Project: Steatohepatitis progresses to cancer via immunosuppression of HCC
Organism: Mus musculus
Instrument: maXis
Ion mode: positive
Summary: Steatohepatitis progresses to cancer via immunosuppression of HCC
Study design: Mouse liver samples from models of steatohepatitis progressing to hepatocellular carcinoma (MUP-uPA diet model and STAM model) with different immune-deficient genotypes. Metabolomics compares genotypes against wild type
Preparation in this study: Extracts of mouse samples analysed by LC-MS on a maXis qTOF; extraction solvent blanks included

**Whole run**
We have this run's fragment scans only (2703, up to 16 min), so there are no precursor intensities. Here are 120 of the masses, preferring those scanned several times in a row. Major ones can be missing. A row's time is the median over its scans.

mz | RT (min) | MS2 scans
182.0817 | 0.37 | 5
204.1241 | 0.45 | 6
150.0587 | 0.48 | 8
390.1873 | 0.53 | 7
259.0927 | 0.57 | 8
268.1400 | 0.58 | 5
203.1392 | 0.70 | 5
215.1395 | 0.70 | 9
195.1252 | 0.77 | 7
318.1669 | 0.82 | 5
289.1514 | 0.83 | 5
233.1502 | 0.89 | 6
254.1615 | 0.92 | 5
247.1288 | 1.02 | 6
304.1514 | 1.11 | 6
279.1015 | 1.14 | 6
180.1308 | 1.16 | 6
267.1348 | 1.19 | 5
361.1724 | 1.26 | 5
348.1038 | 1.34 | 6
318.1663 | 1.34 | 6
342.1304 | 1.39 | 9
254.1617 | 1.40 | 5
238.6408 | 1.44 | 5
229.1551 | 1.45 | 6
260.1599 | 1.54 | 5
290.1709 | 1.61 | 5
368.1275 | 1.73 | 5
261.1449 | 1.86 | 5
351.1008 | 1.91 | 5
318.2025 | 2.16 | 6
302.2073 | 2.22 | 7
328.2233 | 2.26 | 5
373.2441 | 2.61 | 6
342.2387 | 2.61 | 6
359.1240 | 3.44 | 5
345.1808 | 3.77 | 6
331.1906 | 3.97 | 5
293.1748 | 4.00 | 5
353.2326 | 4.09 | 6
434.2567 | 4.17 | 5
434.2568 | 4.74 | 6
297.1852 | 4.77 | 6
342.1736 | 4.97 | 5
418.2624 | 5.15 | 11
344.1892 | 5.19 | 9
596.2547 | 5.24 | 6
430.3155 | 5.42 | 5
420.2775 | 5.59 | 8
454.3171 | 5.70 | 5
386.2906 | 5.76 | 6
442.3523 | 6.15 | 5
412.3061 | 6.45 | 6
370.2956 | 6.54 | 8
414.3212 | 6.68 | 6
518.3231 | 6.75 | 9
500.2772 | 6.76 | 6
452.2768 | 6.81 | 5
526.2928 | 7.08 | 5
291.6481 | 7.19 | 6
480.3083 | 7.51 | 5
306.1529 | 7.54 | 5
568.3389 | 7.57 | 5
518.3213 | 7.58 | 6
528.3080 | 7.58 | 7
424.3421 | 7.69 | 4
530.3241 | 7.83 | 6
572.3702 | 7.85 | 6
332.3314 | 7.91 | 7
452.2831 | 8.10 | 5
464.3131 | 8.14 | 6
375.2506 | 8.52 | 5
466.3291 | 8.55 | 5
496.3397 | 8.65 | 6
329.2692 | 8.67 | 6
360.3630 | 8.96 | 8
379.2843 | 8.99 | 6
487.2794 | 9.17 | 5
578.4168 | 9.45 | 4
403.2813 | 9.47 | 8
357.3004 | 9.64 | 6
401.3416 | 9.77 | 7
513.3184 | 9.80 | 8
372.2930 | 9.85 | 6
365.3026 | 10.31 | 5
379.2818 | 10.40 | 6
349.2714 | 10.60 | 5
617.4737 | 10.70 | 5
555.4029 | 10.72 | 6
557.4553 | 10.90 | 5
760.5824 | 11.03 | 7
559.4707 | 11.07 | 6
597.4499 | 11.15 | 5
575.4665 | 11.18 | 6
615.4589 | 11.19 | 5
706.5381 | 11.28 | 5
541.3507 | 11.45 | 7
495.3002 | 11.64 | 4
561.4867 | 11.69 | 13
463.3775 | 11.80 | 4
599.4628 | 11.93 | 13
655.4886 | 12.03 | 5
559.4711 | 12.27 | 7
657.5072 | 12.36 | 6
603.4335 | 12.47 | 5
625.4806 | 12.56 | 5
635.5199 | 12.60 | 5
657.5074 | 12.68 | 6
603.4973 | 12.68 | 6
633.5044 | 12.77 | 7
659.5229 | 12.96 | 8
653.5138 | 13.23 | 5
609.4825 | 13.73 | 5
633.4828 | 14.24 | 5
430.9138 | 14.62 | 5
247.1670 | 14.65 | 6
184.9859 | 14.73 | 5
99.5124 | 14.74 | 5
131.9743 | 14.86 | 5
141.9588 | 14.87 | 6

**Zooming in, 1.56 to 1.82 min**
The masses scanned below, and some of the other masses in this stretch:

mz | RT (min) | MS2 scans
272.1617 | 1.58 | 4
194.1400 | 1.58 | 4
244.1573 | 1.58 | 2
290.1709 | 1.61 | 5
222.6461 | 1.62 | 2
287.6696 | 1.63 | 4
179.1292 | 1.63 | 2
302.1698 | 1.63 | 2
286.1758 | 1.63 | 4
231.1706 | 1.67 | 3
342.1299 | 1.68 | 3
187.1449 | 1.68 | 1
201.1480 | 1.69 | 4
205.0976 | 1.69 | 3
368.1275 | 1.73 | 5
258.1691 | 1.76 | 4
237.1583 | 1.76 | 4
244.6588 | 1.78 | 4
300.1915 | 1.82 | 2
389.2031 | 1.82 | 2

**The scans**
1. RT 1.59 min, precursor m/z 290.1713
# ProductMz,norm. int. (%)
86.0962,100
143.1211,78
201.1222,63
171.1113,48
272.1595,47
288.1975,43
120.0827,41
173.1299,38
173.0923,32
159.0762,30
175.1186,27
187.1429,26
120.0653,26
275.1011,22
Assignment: Ion formula probably C12H24N3O5+.
Fragment ions: 272.1595 C12H22N3O4+ (loss of H2O); 201.1222 C9H17N2O3+ (loss of C3H7NO2); 187.1429 C9H19N2O2+; 173.1299 C8H17N2O2+; 173.0923 C7H13N2O3+; 171.1113 C8H15N2O2+; 159.0762 C6H11N2O3+; 120.0653 C4H10NO3+; 86.0962 C5H12N+
Structure candidates for C12H23N3O5 [M+H]+, most likely first: Gly-Ile-Thr, CCC(C)C(NC(=O)CN)C(=O)NC(C(=O)O)C(C)O 0.21; Leu-Gly-Thr, CC(C)CC(N)C(=O)NCC(=O)NC(C(=O)O)C(C)O 0.11; Gly-Leu-Thr, CC(C)CC(NC(=O)CN)C(=O)NC(C(=O)O)C(C)O 0.04; Ile-Gly-Thr, CCC(C)C(N)C(=O)NCC(=O)NC(C(=O)O)C(C)O 0.04; Ala-Val-Thr, CC(N)C(=O)NC(C(=O)NC(C(=O)O)C(C)O)C(C)C 0.04; something else 0.56

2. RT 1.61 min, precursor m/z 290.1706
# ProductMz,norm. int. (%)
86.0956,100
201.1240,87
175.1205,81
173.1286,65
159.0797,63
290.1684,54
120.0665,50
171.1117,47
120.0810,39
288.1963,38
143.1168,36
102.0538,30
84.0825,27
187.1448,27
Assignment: C12H24N3O5+; most likely C12H23N3O5 as [M+H]+. No structure assigned.
Fragment ions: 290.1684 C12H24N3O5+ (precursor); 201.1240 C9H17N2O3+ (loss of C3H7NO2); 187.1448 C9H19N2O2+; 173.1286 C8H17N2O2+; 171.1117 C8H15N2O2+; 159.0797 C11H11O+; 143.1168 C7H15N2O+; 120.0810 C8H10N+; 120.0665 C4H10NO3+; 102.0538 C4H8NO2+; 86.0956 C5H12N+

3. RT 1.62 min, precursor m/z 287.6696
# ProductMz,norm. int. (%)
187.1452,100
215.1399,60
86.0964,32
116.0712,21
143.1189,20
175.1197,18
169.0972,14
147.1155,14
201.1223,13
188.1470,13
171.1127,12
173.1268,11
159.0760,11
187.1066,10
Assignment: Fragments with one fitting formula: 86.0964 C5H12N+. Commonly read as 86.0964 (leucine or isoleucine immonium), though other structures fit. Formula: undetermined. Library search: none.

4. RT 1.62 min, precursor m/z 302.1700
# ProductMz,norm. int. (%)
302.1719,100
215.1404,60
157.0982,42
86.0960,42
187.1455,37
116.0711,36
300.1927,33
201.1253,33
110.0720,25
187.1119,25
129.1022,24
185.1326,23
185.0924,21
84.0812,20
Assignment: C13H24N3O5+; most likely C13H23N3O5 as [M+H]+. No structure assigned.
Fragment ions: 302.1719 C13H24N3O5+ (precursor); 215.1404 C10H19N2O3+ (loss of C3H5NO2); 187.1455 C9H19N2O2+; 185.0924 C8H13N2O3+; 157.0982 C7H13N2O2+; 129.1022 C6H13N2O+; 116.0711 C5H10NO2+; 110.0720 C5H8N3+; 86.0960 C5H12N+; 84.0812 C5H10N+

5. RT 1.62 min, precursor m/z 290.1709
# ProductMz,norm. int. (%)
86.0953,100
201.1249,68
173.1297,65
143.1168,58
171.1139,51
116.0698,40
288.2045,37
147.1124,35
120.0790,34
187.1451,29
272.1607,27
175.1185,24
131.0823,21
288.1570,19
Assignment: C12H24N3O5+; most likely C12H23N3O5 as [M+H]+. No structure assigned.
Fragment ions: 272.1607 C12H22N3O4+ (loss of H2O); 201.1249 C9H17N2O3+ (loss of C3H7NO2); 187.1451 C9H19N2O2+; 173.1297 C8H17N2O2+; 171.1139 C8H15N2O2+; 147.1124 C6H15N2O2+; 143.1168 C7H15N2O+; 131.0823 C5H11N2O2+; 120.0790 C8H10N+; 116.0698 C5H10NO2+; 86.0953 C5H12N+

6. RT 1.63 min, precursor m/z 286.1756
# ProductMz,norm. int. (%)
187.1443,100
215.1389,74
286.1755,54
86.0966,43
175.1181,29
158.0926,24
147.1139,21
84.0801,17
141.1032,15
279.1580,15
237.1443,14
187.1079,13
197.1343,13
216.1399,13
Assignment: Ion formula C13H24N3O4+; adduct and structure open.
Fragment ions: 286.1755 C13H24N3O4+ (precursor); 215.1389 C10H19N2O3+ (loss of C3H5NO); 187.1443 C9H19N2O2+ (loss of C4H5NO2); 187.1079 C8H15N2O3+ (loss of C5H9NO); 158.0926 C6H12N3O2+; 147.1139 C6H15N2O2+; 141.1032 C7H13N2O+; 86.0966 C5H12N+; 84.0801 C5H10N+

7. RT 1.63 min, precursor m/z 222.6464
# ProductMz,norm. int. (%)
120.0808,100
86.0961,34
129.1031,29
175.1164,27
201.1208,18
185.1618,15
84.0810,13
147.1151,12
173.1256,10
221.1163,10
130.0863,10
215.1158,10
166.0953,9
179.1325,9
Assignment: Formula: undetermined. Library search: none.

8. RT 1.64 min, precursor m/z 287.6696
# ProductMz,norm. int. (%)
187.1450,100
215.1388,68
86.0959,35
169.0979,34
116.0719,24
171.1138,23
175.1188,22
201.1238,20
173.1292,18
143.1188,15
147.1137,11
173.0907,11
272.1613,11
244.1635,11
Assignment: Fragments with one fitting formula: 86.0959 C5H12N+. Commonly read as 86.0959 (leucine or isoleucine immonium), though other structures fit. Formula: undetermined. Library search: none.

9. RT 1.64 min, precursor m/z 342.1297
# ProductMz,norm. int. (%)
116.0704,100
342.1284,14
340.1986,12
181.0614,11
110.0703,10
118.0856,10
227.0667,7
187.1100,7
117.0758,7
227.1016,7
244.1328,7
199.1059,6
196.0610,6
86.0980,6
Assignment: Ion formula probably C14H20N3O7+.
Fragment ions: 342.1284 C14H20N3O7+ (precursor); 227.1016 C10H15N2O4+; 227.0667 C9H11N2O5+; 199.1059 C9H15N2O3+; 196.0610 C9H10NO4+; 181.0614 C8H9N2O3+; 118.0856 C5H12NO2+; 116.0704 C5H10NO2+; 110.0703 C5H8N3+; 86.0980 C5H12N+
Structure candidates, most likely first: Glu-Asp-Pro, NC(CCC(=O)O)C(=O)NC(CC(=O)O)C(=O)N1CCCC1C(=O)O as [M+H-H2O]+ 0.09; O=C(O)CC(NC(=O)C1CCC(=O)N1)C(=O)N1CCCC1C(=O)O as [M+H]+ (in silico) 0.03; something else 0.88

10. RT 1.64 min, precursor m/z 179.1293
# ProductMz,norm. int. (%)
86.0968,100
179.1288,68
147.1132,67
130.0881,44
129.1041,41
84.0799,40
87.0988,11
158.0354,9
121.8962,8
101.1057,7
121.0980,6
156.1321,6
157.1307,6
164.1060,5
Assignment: Fragments with one fitting formula: 101.1057 C5H13N2+, 86.0968 C5H12N+, 84.0799 C5H10N+. Commonly read as 86.0968 (leucine or isoleucine immonium), 84.0799 (lysine or pipecolate immonium), though other structures fit. Formula: undetermined. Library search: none.

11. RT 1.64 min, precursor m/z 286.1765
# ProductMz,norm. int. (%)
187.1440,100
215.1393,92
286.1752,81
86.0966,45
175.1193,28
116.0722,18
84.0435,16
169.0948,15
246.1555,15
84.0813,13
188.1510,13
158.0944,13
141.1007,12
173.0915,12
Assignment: Ion formula C13H24N3O4+; adduct and structure open.
Fragment ions: 286.1752 C13H24N3O4+ (precursor); 215.1393 C10H19N2O3+ (loss of C3H5NO); 187.1440 C9H19N2O2+ (loss of C4H5NO2); 173.0915 C7H13N2O3+; 141.1007 C7H13N2O+; 86.0966 C5H12N+; 84.0813 C5H10N+; 84.0435 C4H6NO+

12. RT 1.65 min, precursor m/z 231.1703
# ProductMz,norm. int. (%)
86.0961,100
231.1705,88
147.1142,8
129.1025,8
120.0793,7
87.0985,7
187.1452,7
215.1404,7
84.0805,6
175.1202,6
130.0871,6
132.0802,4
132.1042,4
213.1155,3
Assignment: C11H23N2O3+; most likely C11H22N2O3 as [M+H]+. No structure assigned. Likely class: Carboxylic acids and derivatives.
Fragment ions: 231.1705 C11H23N2O3+ (precursor); 215.1404 C10H19N2O3+ (loss of CH4); 187.1452 C9H19N2O2+ (loss of C2H4O); 147.1142 C6H15N2O2+ (loss of C5H8O); 132.0802 C9H10N+; 130.0871 C6H12NO2+; 129.1025 C6H13N2O+; 120.0793 C8H10N+; 86.0961 C5H12N+; 84.0805 C5H10N+
Structure candidates for C11H22N2O3 [M+H]+, most likely first: CCCCNCC(=O)NC(C(=O)O)C(C)C 0.06; Leucylvaline, CC(C)CC(N)C(=O)NC(C(=O)O)C(C)C 0.04; something else 0.90

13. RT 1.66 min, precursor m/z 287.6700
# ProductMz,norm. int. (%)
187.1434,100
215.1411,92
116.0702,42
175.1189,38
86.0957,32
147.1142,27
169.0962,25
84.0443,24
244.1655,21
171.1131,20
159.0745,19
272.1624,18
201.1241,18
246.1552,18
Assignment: Fragments with one fitting formula: 86.0957 C5H12N+. Commonly read as 86.0957 (leucine or isoleucine immonium), though other structures fit. Formula: undetermined. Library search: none.

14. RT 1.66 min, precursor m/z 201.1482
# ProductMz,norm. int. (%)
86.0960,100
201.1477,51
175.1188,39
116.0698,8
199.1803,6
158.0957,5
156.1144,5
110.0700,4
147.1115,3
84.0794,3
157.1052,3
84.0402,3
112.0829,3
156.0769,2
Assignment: Formula: undetermined. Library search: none.

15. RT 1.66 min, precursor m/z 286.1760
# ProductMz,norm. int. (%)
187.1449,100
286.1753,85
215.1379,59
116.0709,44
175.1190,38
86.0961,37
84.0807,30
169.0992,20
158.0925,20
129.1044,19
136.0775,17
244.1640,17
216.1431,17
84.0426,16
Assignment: Ion formula C13H24N3O4+; adduct and structure open.
Fragment ions: 286.1753 C13H24N3O4+ (precursor); 244.1640 C11H22N3O3+ (loss of C2H2O); 215.1379 C10H19N2O3+ (loss of C3H5NO); 187.1449 C9H19N2O2+ (loss of C4H5NO2); 158.0925 C6H12N3O2+; 116.0709 C5H10NO2+; 86.0961 C5H12N+; 84.0807 C5H10N+; 84.0426 C4H6NO+

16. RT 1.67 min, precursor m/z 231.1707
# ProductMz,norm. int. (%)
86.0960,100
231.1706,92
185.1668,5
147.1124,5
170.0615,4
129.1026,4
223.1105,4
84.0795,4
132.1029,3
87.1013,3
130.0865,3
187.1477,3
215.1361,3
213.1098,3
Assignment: C11H23N2O3+; most likely C11H22N2O3 as [M+H]+. No structure assigned. Likely class: Carboxylic acids and derivatives.
Fragment ions: 231.1706 C11H23N2O3+ (precursor); 147.1124 C6H15N2O2+ (loss of C5H8O); 129.1026 C6H13N2O+; 86.0960 C5H12N+
Structure candidates for C11H22N2O3 [M+H]+, most likely first: CCCCNCC(=O)NC(C(=O)O)C(C)C 0.06; Leucylvaline, CC(C)CC(N)C(=O)NC(C(=O)O)C(C)C 0.04; something else 0.90

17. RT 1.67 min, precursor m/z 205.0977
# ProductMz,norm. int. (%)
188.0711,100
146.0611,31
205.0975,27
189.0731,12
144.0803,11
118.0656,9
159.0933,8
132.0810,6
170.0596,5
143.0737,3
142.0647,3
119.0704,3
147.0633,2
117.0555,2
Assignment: [M+H]+, C11H12N2O2, NC(Cc1c[nH]c2ccccc12)C(=O)O, Tryptophan [level 2] Alternative with the same formula: O=C(O)CNCc1c[nH]c2ccccc12. Belongs to Indoles and derivatives.
Fragment ions: 205.0975 C11H13N2O2+ (precursor); 188.0711 C11H10NO2+ (loss of NH3); 170.0596 C11H8NO+ (loss of H2O + NH3); 146.0611 C9H8NO+ (loss of C2H5NO); 144.0803 C10H10N+ (loss of CH3NO2); 142.0647 C10H8N+ (loss of CH5NO2); 132.0810 C9H10N+ (loss of C2H3NO2); 118.0656 C8H8N+ (loss of C3H5NO2)

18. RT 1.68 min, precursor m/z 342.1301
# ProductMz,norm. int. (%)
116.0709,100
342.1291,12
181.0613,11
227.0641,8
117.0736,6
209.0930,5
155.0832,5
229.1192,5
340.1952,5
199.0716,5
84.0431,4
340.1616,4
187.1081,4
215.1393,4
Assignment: Ion formula probably C14H20N3O7+.
Fragment ions: 342.1291 C14H20N3O7+ (precursor); 229.1192 C10H17N2O4+; 227.0641 C9H11N2O5+; 209.0930 C10H13N2O3+; 199.0716 C8H11N2O4+; 181.0613 C8H9N2O3+; 116.0709 C5H10NO2+; 84.0431 C4H6NO+
Structure candidates, most likely first: Glu-Asp-Pro, NC(CCC(=O)O)C(=O)NC(CC(=O)O)C(=O)N1CCCC1C(=O)O as [M+H-H2O]+ 0.09; O=C(O)CC(NC(=O)C1CCC(=O)N1)C(=O)N1CCCC1C(=O)O as [M+H]+ (in silico) 0.03; something else 0.88

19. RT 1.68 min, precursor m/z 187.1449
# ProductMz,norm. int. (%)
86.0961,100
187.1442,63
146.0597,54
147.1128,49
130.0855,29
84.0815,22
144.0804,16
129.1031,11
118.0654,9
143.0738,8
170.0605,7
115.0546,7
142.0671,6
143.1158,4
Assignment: C9H19N2O2+; most likely C9H18N2O2 as [M+H]+. No structure assigned.
Fragment ions: 187.1442 C9H19N2O2+ (precursor); 147.1128 C6H15N2O2+ (loss of C3H4); 130.0855 C6H12NO2+ (loss of C3H7N); 129.1031 C6H13N2O+ (loss of C3H6O); 86.0961 C5H12N+; 84.0815 C5H10N+

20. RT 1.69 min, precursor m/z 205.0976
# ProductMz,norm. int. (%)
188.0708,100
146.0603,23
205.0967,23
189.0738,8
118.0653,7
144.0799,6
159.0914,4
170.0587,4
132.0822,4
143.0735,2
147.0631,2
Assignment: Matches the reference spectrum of Tryptophan. Formula C11H12N2O2, ion [M+H]+, structure NC(Cc1c[nH]c2ccccc12)C(=O)O. The isomer O=C(O)CNCc1c[nH]c2ccccc12 fits about as well. Compound class: Indoles and derivatives.
Fragment ions: 205.0967 C11H13N2O2+ (precursor); 188.0708 C11H10NO2+ (loss of NH3); 170.0587 C11H8NO+ (loss of H2O + NH3); 159.0914 C10H11N2+ (loss of CH2O2); 146.0603 C9H8NO+ (loss of C2H5NO); 144.0799 C10H10N+ (loss of CH3NO2); 132.0822 C9H10N+ (loss of C2H3NO2); 118.0653 C8H8N+ (loss of C3H5NO2)

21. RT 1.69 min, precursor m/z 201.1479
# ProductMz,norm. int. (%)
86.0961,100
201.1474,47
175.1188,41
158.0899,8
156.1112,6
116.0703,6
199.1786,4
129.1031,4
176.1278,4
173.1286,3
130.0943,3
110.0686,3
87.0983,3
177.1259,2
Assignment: Formula: undetermined. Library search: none.

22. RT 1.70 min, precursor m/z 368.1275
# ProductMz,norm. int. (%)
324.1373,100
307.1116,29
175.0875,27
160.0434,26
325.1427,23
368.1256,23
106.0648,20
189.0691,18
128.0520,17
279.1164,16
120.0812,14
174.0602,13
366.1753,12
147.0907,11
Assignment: C16H22N3O5S+; most likely C16H21N3O5S as [M+H]+. No structure assigned. Likely class: Carboxylic acids and derivatives.
Fragment ions: 368.1256 C16H22N3O5S+ (precursor); 324.1373 C15H22N3O3S+ (loss of CO2); 307.1116 C15H19N2O3S+ (loss of CH3NO2); 279.1164 C14H19N2O2S+ (loss of C2H3NO3); 175.0875 C10H11N2O+; 160.0434 C6H10NO2S+; 147.0907 C9H11N2+; 128.0520 C6H10NS+; 120.0812 C8H10N+; 106.0648 C7H8N+
Structure candidates for C16H21N3O5S [M+H]+, most likely first: CC1(C)SC(C(NC(=O)C(N)c2ccccc2)C(=O)O)NC1C(=O)O 0.51; something else 0.49

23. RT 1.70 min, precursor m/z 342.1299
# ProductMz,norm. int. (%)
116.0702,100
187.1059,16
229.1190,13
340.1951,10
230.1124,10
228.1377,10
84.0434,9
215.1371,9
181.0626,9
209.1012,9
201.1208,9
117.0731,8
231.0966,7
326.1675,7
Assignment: C14H20N3O7+; most likely C14H19N3O7 as [M+H]+. No structure assigned. This scan alone may not settle the call.
Fragment ions: 231.0966 C9H15N2O5+; 230.1124 C9H16N3O4+; 229.1190 C10H17N2O4+; 209.1012 C8H17O6+; 187.1059 C8H15N2O3+; 116.0702 C5H10NO2+; 84.0434 C4H6NO+
Structure candidates, most likely first: O=C(O)CC(NC(=O)C1CCC(=O)N1)C(=O)N1CCCC1C(=O)O as [M+H]+ (in silico) 0.12; Glu-Asp-Pro, NC(CCC(=O)O)C(=O)NC(CC(=O)O)C(=O)N1CCCC1C(=O)O as [M+H-H2O]+ 0.04; something else 0.84

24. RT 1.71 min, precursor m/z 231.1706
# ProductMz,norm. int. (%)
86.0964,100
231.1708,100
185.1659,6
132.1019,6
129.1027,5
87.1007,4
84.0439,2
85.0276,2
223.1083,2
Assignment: Tentatively H-Ile-Val-OH, CCC(C)C(N)C(=O)NC(C(=O)O)C(C)C or a related isomer (C11H22N2O3, [M+H]+). Likely class: Carboxylic acids and derivatives.
Fragment ions: 231.1708 C11H23N2O3+ (precursor); 185.1659 C10H21N2O+ (loss of CH2O2); 132.1019 C6H14NO2+ (loss of C5H9NO); 129.1027 C6H13N2O+; 86.0964 C5H12N+
Structure candidates for C11H22N2O3 [M+H]+, most likely first: H-Ile-Val-OH, CCC(C)C(N)C(=O)NC(C(=O)O)C(C)C 0.50; Leucylvaline, CC(C)CC(N)C(=O)NC(C(=O)O)C(C)C 0.06; something else 0.44

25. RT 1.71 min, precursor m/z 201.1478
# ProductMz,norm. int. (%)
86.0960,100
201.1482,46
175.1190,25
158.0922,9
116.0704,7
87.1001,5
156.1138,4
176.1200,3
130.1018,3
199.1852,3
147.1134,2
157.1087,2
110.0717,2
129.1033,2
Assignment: Formula: undetermined. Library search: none.

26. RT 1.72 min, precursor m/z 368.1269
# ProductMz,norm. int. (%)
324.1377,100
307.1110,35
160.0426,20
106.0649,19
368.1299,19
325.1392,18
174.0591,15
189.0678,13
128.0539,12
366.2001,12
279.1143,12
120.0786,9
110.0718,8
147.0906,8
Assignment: C16H22N3O5S+; most likely C16H21N3O5S as [M+H]+. No structure assigned. Likely class: Carboxylic acids and derivatives.
Fragment ions: 368.1299 C16H22N3O5S+ (precursor); 324.1377 C15H22N3O3S+ (loss of CO2); 307.1110 C15H19N2O3S+ (loss of CH3NO2); 279.1143 C14H19N2O2S+ (loss of C2H3NO3); 174.0591 C7H12NO2S+; 160.0426 C6H10NO2S+; 147.0906 C9H11N2+; 128.0539 C6H10NS+; 110.0718 C5H8N3+; 106.0649 C7H8N+
Structure candidates for C16H21N3O5S [M+H]+, most likely first: CC1(C)SC(C(NC(=O)C(N)c2ccccc2)C(=O)O)NC1C(=O)O 0.51; something else 0.49

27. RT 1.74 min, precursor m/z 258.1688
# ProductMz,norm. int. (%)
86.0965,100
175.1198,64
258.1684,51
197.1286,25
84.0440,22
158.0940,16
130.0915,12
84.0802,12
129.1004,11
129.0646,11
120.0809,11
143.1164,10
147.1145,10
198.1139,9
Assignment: Ion formula probably C13H24NO4+. This spectrum alone may not be enough to confirm it.
Fragment ions: 258.1684 C13H24NO4+ (precursor); 198.1139 C10H16NO3+ (loss of C3H8O); 120.0809 C8H10N+; 86.0965 C5H12N+; 84.0802 C5H10N+; 84.0440 C4H6NO+
Structure candidates for C13H23NO4 [M+H]+, most likely first: 4-oxo-4-(2,2,6,6-tetramethylpiperidin-4-yl)oxybutanoic acid, CC1(C)CC(OC(=O)CCC(=O)O)CC(C)(C)N1 0.22; something else 0.78

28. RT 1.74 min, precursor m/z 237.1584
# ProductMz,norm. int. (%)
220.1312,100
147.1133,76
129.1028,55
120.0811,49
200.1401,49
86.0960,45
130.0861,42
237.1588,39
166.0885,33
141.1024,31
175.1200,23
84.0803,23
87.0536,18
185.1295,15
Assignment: Ion formula C13H21N2O2+; adduct and structure open. This scan alone may not settle the call.
Fragment ions: 237.1588 C13H21N2O2+ (precursor); 220.1312 C13H18NO2+ (loss of NH3); 185.1295 C9H17N2O2+ (loss of C4H4); 147.1133 C6H15N2O2+ (loss of C7H6); 141.1024 C7H13N2O+ (loss of C6H8O); 130.0861 C6H12NO2+; 129.1028 C6H13N2O+; 120.0811 C8H10N+; 87.0536 C3H7N2O+; 86.0960 C5H12N+; 84.0803 C5H10N+

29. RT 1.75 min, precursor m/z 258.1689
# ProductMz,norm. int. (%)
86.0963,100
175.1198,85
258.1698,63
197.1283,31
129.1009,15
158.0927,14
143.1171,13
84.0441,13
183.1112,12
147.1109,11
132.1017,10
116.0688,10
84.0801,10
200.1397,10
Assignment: Ion formula probably C13H24NO4+. This spectrum alone may not be enough to confirm it.
Fragment ions: 258.1698 C13H24NO4+ (precursor); 132.1017 C6H14NO2+; 86.0963 C5H12N+; 84.0801 C5H10N+; 84.0441 C4H6NO+
Structure candidates for C13H23NO4 [M+H]+, most likely first: 4-oxo-4-(2,2,6,6-tetramethylpiperidin-4-yl)oxybutanoic acid, CC1(C)CC(OC(=O)CCC(=O)O)CC(C)(C)N1 0.22; something else 0.78

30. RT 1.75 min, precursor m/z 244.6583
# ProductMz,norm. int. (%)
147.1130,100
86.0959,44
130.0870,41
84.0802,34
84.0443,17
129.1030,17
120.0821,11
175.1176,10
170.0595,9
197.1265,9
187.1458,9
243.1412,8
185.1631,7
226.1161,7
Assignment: Formula: undetermined. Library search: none.

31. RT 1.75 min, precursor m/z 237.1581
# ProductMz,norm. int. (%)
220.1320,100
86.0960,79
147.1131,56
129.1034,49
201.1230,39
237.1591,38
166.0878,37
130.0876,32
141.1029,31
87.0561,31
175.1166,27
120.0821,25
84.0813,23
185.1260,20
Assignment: Ion formula C13H21N2O2+; adduct and structure open. This scan alone may not settle the call.
Fragment ions: 237.1591 C13H21N2O2+ (precursor); 220.1320 C13H18NO2+ (loss of NH3); 147.1131 C6H15N2O2+ (loss of C7H6); 141.1029 C7H13N2O+ (loss of C6H8O); 130.0876 C6H12NO2+; 129.1034 C6H13N2O+; 120.0821 C8H10N+; 87.0561 C3H7N2O+; 86.0960 C5H12N+; 84.0813 C5H10N+

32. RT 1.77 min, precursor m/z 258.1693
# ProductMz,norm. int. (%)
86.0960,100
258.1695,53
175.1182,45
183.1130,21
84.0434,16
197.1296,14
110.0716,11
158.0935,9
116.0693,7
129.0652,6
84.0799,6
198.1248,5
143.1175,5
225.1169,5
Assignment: Fragments with one fitting formula: 116.0693 C5H10NO2+, 86.0960 C5H12N+, 84.0799 C5H10N+. Commonly read as 86.0960 (leucine or isoleucine immonium), though other structures fit. Formula: undetermined. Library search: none.

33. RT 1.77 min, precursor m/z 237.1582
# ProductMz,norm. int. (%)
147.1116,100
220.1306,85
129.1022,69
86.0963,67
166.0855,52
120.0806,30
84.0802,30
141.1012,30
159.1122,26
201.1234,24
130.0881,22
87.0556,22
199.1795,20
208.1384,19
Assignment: Ion formula C13H21N2O2+; adduct and structure open. This scan alone may not settle the call.
Fragment ions: 166.0855 C9H12NO2+ (loss of C4H9N); 159.1122 C7H15N2O2+ (loss of C6H6); 147.1116 C6H15N2O2+ (loss of C7H6); 141.1012 C7H13N2O+ (loss of C6H8O); 129.1022 C6H13N2O+; 120.0806 C8H10N+; 87.0556 C3H7N2O+; 86.0963 C5H12N+; 84.0802 C5H10N+

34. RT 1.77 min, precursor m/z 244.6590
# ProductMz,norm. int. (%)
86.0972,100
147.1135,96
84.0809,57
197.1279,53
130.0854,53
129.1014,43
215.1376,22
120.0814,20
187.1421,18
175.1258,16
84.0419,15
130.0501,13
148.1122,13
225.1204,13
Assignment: Formula: undetermined. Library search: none.

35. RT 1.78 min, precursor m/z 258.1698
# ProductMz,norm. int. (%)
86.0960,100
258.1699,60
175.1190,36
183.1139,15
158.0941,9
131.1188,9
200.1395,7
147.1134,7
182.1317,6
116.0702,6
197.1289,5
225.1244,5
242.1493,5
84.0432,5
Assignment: Fragments with one fitting formula: 116.0702 C5H10NO2+, 86.0960 C5H12N+. Commonly read as 86.0960 (leucine or isoleucine immonium), though other structures fit. Tentative formulas, best first: C13H24NO4+, score 0.46. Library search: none.

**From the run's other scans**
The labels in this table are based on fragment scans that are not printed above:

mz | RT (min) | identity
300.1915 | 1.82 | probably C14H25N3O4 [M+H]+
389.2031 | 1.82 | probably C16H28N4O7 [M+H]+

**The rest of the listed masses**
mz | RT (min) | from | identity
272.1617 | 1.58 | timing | probably [M+H-H2O]+ of the molecule that gives 290.1709 (C12H23N3O5)
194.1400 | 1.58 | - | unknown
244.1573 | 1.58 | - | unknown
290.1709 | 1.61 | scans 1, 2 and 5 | probably C12H23N3O5 [M+H]+
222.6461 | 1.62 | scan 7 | unknown
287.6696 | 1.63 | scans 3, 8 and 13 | unknown
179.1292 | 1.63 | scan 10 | unknown
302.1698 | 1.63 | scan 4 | probably C13H23N3O5 [M+H]+
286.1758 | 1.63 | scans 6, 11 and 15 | C13H24N3O4+
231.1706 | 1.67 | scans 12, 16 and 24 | tentatively H-Ile-Val-OH or an isomer, C11H22N2O3 [M+H]+
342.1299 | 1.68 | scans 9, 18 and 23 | probably C14H19N3O7 [M+H]+
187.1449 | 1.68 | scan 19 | probably C9H18N2O2 [M+H]+
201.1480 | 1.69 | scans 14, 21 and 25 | unknown
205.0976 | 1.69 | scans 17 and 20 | putatively Tryptophan or an isomer, C11H12N2O2 [M+H]+
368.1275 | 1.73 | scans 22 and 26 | probably C16H21N3O5S [M+H]+
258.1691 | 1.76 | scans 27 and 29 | tentatively C13H24NO4+
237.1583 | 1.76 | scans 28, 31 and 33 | probably C13H21N2O2+
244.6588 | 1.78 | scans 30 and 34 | unknown

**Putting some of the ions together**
- At 1.61 min, 2 masses probably come from one molecule, C12H23N3O5: 290.1709 [M+H]+ and 272.1617 [M+H-H2O]+.